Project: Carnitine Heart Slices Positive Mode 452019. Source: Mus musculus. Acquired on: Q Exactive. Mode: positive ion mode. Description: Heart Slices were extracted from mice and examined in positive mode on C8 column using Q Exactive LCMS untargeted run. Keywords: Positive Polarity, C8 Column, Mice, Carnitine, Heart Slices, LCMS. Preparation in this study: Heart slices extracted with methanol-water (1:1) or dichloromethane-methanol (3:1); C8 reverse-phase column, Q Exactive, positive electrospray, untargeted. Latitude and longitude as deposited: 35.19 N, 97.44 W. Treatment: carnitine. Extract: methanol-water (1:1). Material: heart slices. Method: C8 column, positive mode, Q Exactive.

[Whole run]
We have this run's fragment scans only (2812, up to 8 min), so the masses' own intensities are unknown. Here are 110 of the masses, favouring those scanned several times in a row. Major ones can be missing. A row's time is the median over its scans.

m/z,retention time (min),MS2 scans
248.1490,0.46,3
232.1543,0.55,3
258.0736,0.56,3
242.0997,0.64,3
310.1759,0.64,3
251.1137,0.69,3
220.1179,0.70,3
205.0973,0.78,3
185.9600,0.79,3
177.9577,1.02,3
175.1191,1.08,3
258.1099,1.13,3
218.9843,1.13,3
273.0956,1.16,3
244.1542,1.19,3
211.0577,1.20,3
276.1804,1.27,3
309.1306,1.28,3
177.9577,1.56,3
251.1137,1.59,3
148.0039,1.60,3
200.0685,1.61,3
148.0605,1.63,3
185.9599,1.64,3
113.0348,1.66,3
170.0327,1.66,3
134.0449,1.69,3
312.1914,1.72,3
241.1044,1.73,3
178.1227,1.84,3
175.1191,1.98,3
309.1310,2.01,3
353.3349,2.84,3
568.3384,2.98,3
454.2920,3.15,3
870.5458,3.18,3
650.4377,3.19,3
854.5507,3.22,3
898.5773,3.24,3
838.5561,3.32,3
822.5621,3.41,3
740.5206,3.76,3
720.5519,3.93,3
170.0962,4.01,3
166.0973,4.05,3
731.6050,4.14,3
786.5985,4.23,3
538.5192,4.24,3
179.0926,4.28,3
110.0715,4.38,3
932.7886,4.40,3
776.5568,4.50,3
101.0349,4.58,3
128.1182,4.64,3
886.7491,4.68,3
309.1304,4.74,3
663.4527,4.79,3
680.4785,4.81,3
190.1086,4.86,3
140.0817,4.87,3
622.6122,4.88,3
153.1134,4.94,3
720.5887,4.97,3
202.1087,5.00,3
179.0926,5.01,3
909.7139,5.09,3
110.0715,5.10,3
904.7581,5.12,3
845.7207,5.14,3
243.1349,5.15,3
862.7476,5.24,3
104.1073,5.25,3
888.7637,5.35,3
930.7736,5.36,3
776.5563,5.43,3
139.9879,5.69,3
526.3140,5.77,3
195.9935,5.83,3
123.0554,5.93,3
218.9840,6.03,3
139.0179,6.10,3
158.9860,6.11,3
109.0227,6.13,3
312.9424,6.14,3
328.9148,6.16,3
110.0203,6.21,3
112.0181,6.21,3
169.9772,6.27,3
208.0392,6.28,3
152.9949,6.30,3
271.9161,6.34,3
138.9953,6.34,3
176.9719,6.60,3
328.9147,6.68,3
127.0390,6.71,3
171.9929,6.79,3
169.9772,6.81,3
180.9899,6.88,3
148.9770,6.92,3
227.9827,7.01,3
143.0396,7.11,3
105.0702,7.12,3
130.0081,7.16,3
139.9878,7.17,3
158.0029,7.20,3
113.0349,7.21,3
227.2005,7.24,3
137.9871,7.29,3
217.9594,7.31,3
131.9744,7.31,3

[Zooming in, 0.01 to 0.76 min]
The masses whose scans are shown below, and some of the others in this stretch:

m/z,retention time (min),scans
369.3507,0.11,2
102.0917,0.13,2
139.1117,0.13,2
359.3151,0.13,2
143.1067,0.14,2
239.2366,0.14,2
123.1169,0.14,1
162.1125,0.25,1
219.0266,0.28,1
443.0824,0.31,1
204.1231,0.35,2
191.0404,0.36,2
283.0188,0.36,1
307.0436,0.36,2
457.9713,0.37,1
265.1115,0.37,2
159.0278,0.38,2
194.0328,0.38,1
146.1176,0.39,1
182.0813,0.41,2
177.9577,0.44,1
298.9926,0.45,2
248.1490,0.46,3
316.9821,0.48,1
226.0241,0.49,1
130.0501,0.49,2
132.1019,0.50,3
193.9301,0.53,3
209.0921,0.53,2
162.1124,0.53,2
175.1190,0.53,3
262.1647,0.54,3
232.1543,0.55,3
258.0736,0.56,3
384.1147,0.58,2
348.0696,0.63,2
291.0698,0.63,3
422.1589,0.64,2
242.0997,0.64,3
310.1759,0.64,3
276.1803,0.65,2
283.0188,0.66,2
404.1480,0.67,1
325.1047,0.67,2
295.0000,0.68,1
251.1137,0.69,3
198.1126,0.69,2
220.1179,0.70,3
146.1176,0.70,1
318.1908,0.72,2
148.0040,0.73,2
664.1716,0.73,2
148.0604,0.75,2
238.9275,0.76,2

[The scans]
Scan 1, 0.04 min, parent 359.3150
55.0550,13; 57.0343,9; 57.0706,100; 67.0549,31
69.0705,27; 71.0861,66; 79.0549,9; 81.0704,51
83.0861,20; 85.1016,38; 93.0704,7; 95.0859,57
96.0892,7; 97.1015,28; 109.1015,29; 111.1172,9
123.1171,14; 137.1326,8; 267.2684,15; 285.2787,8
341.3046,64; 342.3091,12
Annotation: C21H42O4, seen as [M+H]+: MG 18:0.
Peak formulas, by exact mass: m/z 55.0550 C4H7+; m/z 57.0343 C3H5O+; m/z 57.0706 C4H9+; m/z 67.0549 C5H7+; m/z 69.0705 C5H9+; m/z 71.0861 C5H11+; m/z 81.0704 C6H9+; m/z 83.0861 C6H11+; m/z 85.1016 C6H13+; m/z 95.0859 C7H11+; m/z 97.1015 C7H13+; m/z 109.1015 C8H13+; m/z 111.1172 C8H15+; m/z 123.1171 C9H15+; m/z 137.1326 C10H17+; m/z 267.2684 C18H35O+; m/z 285.2787 C18H37O2+; m/z 341.3046 C21H41O3+

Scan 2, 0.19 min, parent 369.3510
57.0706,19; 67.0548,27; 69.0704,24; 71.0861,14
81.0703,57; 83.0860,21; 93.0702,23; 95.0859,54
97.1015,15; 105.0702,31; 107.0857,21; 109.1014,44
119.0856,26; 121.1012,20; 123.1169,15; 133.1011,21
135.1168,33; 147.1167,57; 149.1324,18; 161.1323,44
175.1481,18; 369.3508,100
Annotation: Ion formula C27H45+; adduct and structure open. Confidence 1.00.
Peak formulas, by exact mass: m/z 57.0706 C4H9+; m/z 67.0548 C5H7+; m/z 69.0704 C5H9+; m/z 71.0861 C5H11+; m/z 81.0703 C6H9+; m/z 83.0860 C6H11+; m/z 93.0702 C7H9+; m/z 95.0859 C7H11+; m/z 97.1015 C7H13+; m/z 105.0702 C8H9+; m/z 107.0857 C8H11+; m/z 109.1014 C8H13+; m/z 119.0856 C9H11+; m/z 121.1012 C9H13+; m/z 123.1169 C9H15+; m/z 133.1011 C10H13+; m/z 135.1168 C10H15+; m/z 147.1167 C11H15+; m/z 149.1324 C11H17+; m/z 161.1323 C12H17+; m/z 175.1481 C13H19+; m/z 369.3508 C27H45+ precursor

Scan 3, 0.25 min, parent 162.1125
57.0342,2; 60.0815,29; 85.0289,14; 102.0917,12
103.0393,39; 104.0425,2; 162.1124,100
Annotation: Ion formula C7H16NO3+; adduct and structure open. Confidence 1.00.
Peak formulas, by exact mass: m/z 57.0342 C3H5O+; m/z 60.0815 C3H10N+; m/z 85.0289 C4H5O2+; m/z 102.0917 C5H12NO+; m/z 103.0393 C4H7O3+; m/z 162.1124 C7H16NO3+ precursor

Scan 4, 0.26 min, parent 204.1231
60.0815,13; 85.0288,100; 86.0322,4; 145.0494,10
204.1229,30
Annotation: Level 2: Acetylcarnitine | C9H18NO4 | [M]+ | CC(=O)OC(CC(=O)O)C[N+](C)(C)C. Class: Lipids and lipid-like molecules > Fatty Acyls.
Peak formulas, by exact mass: m/z 60.0815 C3H10N+ protonated trimethylamine; m/z 85.0288 C4H5O2+ acylcarnitine marker; m/z 145.0494 C6H9O4+ (*CC(CC(=O)O)OC(C)=O); m/z 204.1229 C9H18NO4+ precursor

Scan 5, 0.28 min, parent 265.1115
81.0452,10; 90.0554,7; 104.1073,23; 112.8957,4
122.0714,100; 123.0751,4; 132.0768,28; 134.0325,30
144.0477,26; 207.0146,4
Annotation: Ion formula C12H17N4OS+; adduct and structure open. Confidence 1.00. Likely class: Diazines.
Peak formulas, by exact mass: m/z 81.0452 C4H5N2+; m/z 122.0714 C6H8N3+; m/z 144.0477 C6H10NOS+

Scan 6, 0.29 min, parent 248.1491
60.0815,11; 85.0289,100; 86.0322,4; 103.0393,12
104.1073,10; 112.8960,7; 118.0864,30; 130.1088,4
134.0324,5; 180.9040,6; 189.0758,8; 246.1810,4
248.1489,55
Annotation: Lipid: CAR 4:0;O (C11H21NO5, [M+H]+).
Peak formulas, by exact mass: m/z 60.0815 C3H10N+; m/z 85.0289 C4H5O2+; m/z 103.0393 C4H7O3+; m/z 104.1073 C5H14NO+; m/z 118.0864 C5H12NO2+; m/z 189.0758 C8H13O5+; m/z 248.1489 C11H22NO5+ precursor

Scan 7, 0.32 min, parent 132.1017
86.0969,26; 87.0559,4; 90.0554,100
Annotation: C6H14NO2+; most likely C6H13NO2 as [M+H]+. No structure assigned. Confidence 0.99. Likely class: Carboxylic acids and derivatives.
Ranked candidates for C6H13NO2 [M+H]+: 0.06 2-(propan-2-ylamino)propanoic acid, CC(C)NC(C)C(=O)O; 0.05 Leucine, CC(C)CC(N)C(=O)O; 0.89 none of these
Peak formulas, by exact mass: m/z 86.0969 C5H12N+; m/z 90.0554 C3H8NO2+

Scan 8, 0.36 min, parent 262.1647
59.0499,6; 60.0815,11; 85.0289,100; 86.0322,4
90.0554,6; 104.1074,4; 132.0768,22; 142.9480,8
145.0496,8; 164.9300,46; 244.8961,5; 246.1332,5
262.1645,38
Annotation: acylcarnitine; CAR 5:0;O; C12H23NO5; [M+H]+.
Peak formulas, by exact mass: m/z 59.0499 C3H7O+; m/z 60.0815 C3H10N+; m/z 85.0289 C4H5O2+; m/z 90.0554 C3H8NO2+; m/z 104.1074 C5H14NO+; m/z 145.0496 C6H9O4+; m/z 246.1332 C11H20NO5+; m/z 262.1645 C12H24NO5+ precursor

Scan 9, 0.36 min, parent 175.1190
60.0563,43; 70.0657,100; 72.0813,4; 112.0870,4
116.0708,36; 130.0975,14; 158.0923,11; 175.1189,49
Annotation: Level 2: Arginine | C6H14N4O2 | [M+H]+ | N=C(N)NCCCC(N)C(=O)O.
Peak formulas, by exact mass: m/z 70.0657 C4H8N+; m/z 72.0813 C4H10N+; m/z 112.0870 C5H10N3+; m/z 116.0708 C5H10NO2+ (*CCCC(N)C(=O)O); m/z 130.0975 C5H12N3O+; m/z 158.0923 C6H12N3O2+; m/z 175.1189 C6H15N4O2+ precursor

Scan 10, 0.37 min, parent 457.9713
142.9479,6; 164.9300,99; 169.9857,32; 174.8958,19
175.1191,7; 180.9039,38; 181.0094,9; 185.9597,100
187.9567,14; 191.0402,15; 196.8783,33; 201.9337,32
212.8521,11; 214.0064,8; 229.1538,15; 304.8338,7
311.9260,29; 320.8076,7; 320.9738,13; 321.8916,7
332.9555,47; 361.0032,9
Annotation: Reads as inorganic or metal-containing ion. Confidence 0.65.

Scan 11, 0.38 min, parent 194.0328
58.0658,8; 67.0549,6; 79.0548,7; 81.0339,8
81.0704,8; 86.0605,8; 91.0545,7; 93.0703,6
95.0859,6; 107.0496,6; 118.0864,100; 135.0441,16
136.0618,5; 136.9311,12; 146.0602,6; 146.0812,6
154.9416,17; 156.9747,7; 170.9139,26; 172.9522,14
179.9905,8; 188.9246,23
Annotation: Fragments with one fitting formula: 86.0605 C4H8NO+, 58.0658 C3H8N+.

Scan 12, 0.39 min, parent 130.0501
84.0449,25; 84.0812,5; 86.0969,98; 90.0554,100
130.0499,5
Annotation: Ion formula C5H8NO3+; adduct and structure open. Confidence 0.99. Likely class: Carboxylic acids and derivatives.
Peak formulas, by exact mass: m/z 84.0449 C4H6NO+; m/z 130.0499 C5H8NO3+ precursor

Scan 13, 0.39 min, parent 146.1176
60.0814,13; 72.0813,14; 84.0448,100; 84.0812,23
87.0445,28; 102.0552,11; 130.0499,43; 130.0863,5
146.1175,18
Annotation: Ion formula C7H16NO2+; adduct and structure open. Confidence 1.00.
Peak formulas, by exact mass: m/z 60.0814 C3H10N+; m/z 72.0813 C4H10N+; m/z 84.0448 C4H6NO+; m/z 84.0812 C5H10N+; m/z 87.0445 C4H7O2+; m/z 102.0552 C4H8NO2+; m/z 130.0863 C6H12NO2+; m/z 146.1175 C7H16NO2+ precursor

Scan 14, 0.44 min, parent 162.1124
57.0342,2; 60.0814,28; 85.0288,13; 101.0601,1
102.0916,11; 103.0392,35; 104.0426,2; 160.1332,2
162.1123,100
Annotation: Ion formula C7H16NO3+; adduct and structure open. Confidence 1.00. Likely class: Organonitrogen compounds.
Peak formulas, by exact mass: m/z 57.0342 C3H5O+; m/z 60.0814 C3H10N+; m/z 85.0288 C4H5O2+; m/z 101.0601 C5H9O2+; m/z 102.0916 C5H12NO+; m/z 103.0392 C4H7O3+; m/z 162.1123 C7H16NO3+ precursor

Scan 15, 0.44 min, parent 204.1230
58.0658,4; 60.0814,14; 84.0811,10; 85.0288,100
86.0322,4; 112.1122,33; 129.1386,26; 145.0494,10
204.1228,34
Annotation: Formula C9H17NO4, ion [M+H]+. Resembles Acetylcarnitine (C(C(CC(=O)[O-])OC(C)=O)[N+](C)(C)C) but not peak for peak; possibly an isomer. Shorthand CAR 2:0.
Peak formulas, by exact mass: m/z 58.0658 C3H8N+; m/z 60.0814 C3H10N+; m/z 84.0811 C5H10N+; m/z 85.0288 C4H5O2+; m/z 145.0494 C6H9O4+; m/z 204.1228 C9H18NO4+ precursor

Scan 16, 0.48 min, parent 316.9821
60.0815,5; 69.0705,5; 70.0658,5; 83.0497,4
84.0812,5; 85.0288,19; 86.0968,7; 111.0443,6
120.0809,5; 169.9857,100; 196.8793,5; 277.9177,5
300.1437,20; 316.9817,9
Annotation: Fragments with one fitting formula: 111.0443 C6H7O2+, 86.0968 C5H12N+, 85.0288 C4H5O2+, 70.0658 C4H8N+, 60.0815 C3H10N+. Possible markers: 85.0288 (the acylcarnitine marker).

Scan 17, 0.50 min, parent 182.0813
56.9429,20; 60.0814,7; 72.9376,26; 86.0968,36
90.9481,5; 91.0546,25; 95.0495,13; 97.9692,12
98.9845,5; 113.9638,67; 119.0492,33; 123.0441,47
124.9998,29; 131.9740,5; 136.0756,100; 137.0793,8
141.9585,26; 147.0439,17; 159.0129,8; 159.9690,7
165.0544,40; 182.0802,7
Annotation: Tyrosine, NC(Cc1ccc(O)cc1)C(=O)O; C9H11NO3, [M+H]+. No standard was run. Confidence 0.91. Likely class: Carboxylic acids and derivatives.
Ranked candidates for C9H11NO3 [M+H]+: 0.91 Tyrosine, NC(Cc1ccc(O)cc1)C(=O)O; 0.09 none of these
Peak formulas, by exact mass: m/z 91.0546 C7H7+ benzyl/tropylium; m/z 95.0495 C6H7O+ (*c1ccc(O)cc1); m/z 119.0492 C8H7O+; m/z 123.0441 C7H7O2+; m/z 136.0756 C8H10NO+ tyrosine immonium; m/z 147.0439 C9H7O2+; m/z 165.0544 C9H9O3+; m/z 182.0802 C9H12NO3+ precursor

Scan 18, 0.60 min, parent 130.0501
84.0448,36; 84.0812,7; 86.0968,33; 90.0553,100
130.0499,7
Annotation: Ion formula C5H8NO3+; adduct and structure open. Confidence 0.99. Likely class: Carboxylic acids and derivatives.
Peak formulas, by exact mass: m/z 84.0448 C4H6NO+; m/z 130.0499 C5H8NO3+ precursor

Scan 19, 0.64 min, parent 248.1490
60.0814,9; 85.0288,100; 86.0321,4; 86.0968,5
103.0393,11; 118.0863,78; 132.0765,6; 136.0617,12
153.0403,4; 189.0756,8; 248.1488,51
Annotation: acylcarnitine; CAR 4:0;O; C11H21NO5; [M+H]+. The places of the oxygens and of any double bond are not determined.
Peak formulas, by exact mass: m/z 60.0814 C3H10N+; m/z 85.0288 C4H5O2+; m/z 86.0968 C5H12N+; m/z 103.0393 C4H7O3+; m/z 118.0863 C5H12NO2+; m/z 136.0617 C4H10NO4+; m/z 189.0756 C8H13O5+; m/z 248.1488 C11H22NO5+ precursor

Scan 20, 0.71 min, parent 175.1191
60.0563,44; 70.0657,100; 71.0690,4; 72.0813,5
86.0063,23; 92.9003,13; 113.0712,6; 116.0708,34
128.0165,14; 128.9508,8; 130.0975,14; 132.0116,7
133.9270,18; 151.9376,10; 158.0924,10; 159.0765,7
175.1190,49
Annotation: Ion formula C6H15N4O2+; adduct and structure open. May be an in-source fragment. Confidence 1.00.
Peak formulas, by exact mass: m/z 70.0657 C4H8N+; m/z 72.0813 C4H10N+; m/z 113.0712 C5H9N2O+; m/z 116.0708 C5H10NO2+; m/z 130.0975 C5H12N3O+; m/z 158.0924 C6H12N3O2+; m/z 175.1190 C6H15N4O2+ precursor

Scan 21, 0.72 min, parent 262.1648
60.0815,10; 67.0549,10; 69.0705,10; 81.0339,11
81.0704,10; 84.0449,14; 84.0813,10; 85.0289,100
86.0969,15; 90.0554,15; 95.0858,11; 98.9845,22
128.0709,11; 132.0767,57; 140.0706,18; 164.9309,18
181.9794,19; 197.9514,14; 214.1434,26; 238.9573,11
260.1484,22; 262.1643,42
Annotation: Lipid: CAR 5:0;O (C12H23NO5, [M+H]+).
Peak formulas, by exact mass: m/z 60.0815 C3H10N+; m/z 67.0549 C5H7+; m/z 69.0705 C5H9+; m/z 81.0339 C5H5O+; m/z 81.0704 C6H9+; m/z 84.0449 C4H6NO+; m/z 84.0813 C5H10N+; m/z 85.0289 C4H5O2+; m/z 86.0969 C5H12N+; m/z 90.0554 C3H8NO2+; m/z 95.0858 C7H11+; m/z 128.0709 C6H10NO2+; m/z 140.0706 C7H10NO2+; m/z 214.1434 C11H20NO3+; m/z 262.1643 C12H24NO5+ precursor

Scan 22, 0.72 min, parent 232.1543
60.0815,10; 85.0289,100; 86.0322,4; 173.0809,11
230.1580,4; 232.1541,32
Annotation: Ion formula C11H22NO4+; adduct and structure open. Confidence 1.00.
Peak formulas, by exact mass: m/z 60.0815 C3H10N+; m/z 85.0289 C4H5O2+; m/z 173.0809 C8H13O4+; m/z 232.1541 C11H22NO4+ precursor

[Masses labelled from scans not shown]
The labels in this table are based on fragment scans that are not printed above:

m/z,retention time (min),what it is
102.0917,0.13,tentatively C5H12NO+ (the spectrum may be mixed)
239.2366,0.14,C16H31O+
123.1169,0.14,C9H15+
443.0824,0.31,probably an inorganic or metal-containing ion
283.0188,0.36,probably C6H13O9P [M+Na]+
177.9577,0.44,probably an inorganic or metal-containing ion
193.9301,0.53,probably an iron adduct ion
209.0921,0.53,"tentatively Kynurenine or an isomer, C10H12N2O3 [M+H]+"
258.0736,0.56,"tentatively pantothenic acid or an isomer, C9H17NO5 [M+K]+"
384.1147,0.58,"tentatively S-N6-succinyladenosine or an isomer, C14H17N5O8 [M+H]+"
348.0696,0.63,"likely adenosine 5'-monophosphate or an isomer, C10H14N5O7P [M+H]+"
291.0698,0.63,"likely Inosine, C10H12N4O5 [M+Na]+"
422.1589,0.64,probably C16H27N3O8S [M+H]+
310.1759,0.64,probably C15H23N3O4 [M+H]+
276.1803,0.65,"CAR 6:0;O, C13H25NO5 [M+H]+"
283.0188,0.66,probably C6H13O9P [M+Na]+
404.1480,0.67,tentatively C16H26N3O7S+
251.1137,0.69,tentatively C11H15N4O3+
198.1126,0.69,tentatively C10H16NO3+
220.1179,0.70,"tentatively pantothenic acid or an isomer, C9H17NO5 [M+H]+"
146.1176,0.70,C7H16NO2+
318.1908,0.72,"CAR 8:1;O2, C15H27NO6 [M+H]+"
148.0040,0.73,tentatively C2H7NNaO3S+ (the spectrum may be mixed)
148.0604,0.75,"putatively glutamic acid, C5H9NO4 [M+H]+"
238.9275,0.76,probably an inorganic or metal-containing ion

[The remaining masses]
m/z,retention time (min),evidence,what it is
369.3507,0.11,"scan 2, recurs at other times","C27H45+ (perhaps background, or a peak's tail)"
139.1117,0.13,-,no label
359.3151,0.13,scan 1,"putatively MG 18:0, C21H42O4 [M+H]+"
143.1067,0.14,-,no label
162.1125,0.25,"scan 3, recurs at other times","C7H16NO3+ (perhaps background, or a peak's tail)"
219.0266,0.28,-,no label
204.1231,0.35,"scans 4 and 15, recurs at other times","putatively Acetylcarnitine, C9H18NO4 [M]+ (perhaps background, or a peak's tail)"
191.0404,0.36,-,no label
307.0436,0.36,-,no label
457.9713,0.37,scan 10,probably an inorganic or metal-containing ion
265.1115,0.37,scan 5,C12H17N4OS+
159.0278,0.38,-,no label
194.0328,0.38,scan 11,no label
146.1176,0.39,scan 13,C7H16NO2+
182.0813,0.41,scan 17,"Tyrosine, C9H11NO3 [M+H]+"
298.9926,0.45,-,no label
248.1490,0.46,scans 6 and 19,"CAR 4:0;O, C11H21NO5 [M+H]+"
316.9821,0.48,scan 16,no label
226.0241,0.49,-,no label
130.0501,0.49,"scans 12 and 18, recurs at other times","C5H8NO3+ (perhaps background, or a peak's tail)"
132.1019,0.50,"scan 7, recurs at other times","probably C6H13NO2 [M+H]+ (perhaps background, or a peak's tail)"
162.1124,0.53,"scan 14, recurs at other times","C7H16NO3+ (perhaps background, or a peak's tail)"
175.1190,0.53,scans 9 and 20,"putatively Arginine, C6H14N4O2 [M+H]+"
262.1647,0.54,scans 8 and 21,"CAR 5:0;O, C12H23NO5 [M+H]+"
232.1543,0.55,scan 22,C11H22NO4+
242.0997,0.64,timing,probably [M+Na]+ of the molecule that gives 220.1179 (tentatively pantothenic acid or an isomer)
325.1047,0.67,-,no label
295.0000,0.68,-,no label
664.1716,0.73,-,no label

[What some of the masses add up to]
- At 0.70 min, 2 masses probably come from one molecule, tentatively pantothenic acid or an isomer (C9H17NO5): 220.1179 [M+H]+ and 242.0997 [M+Na]+.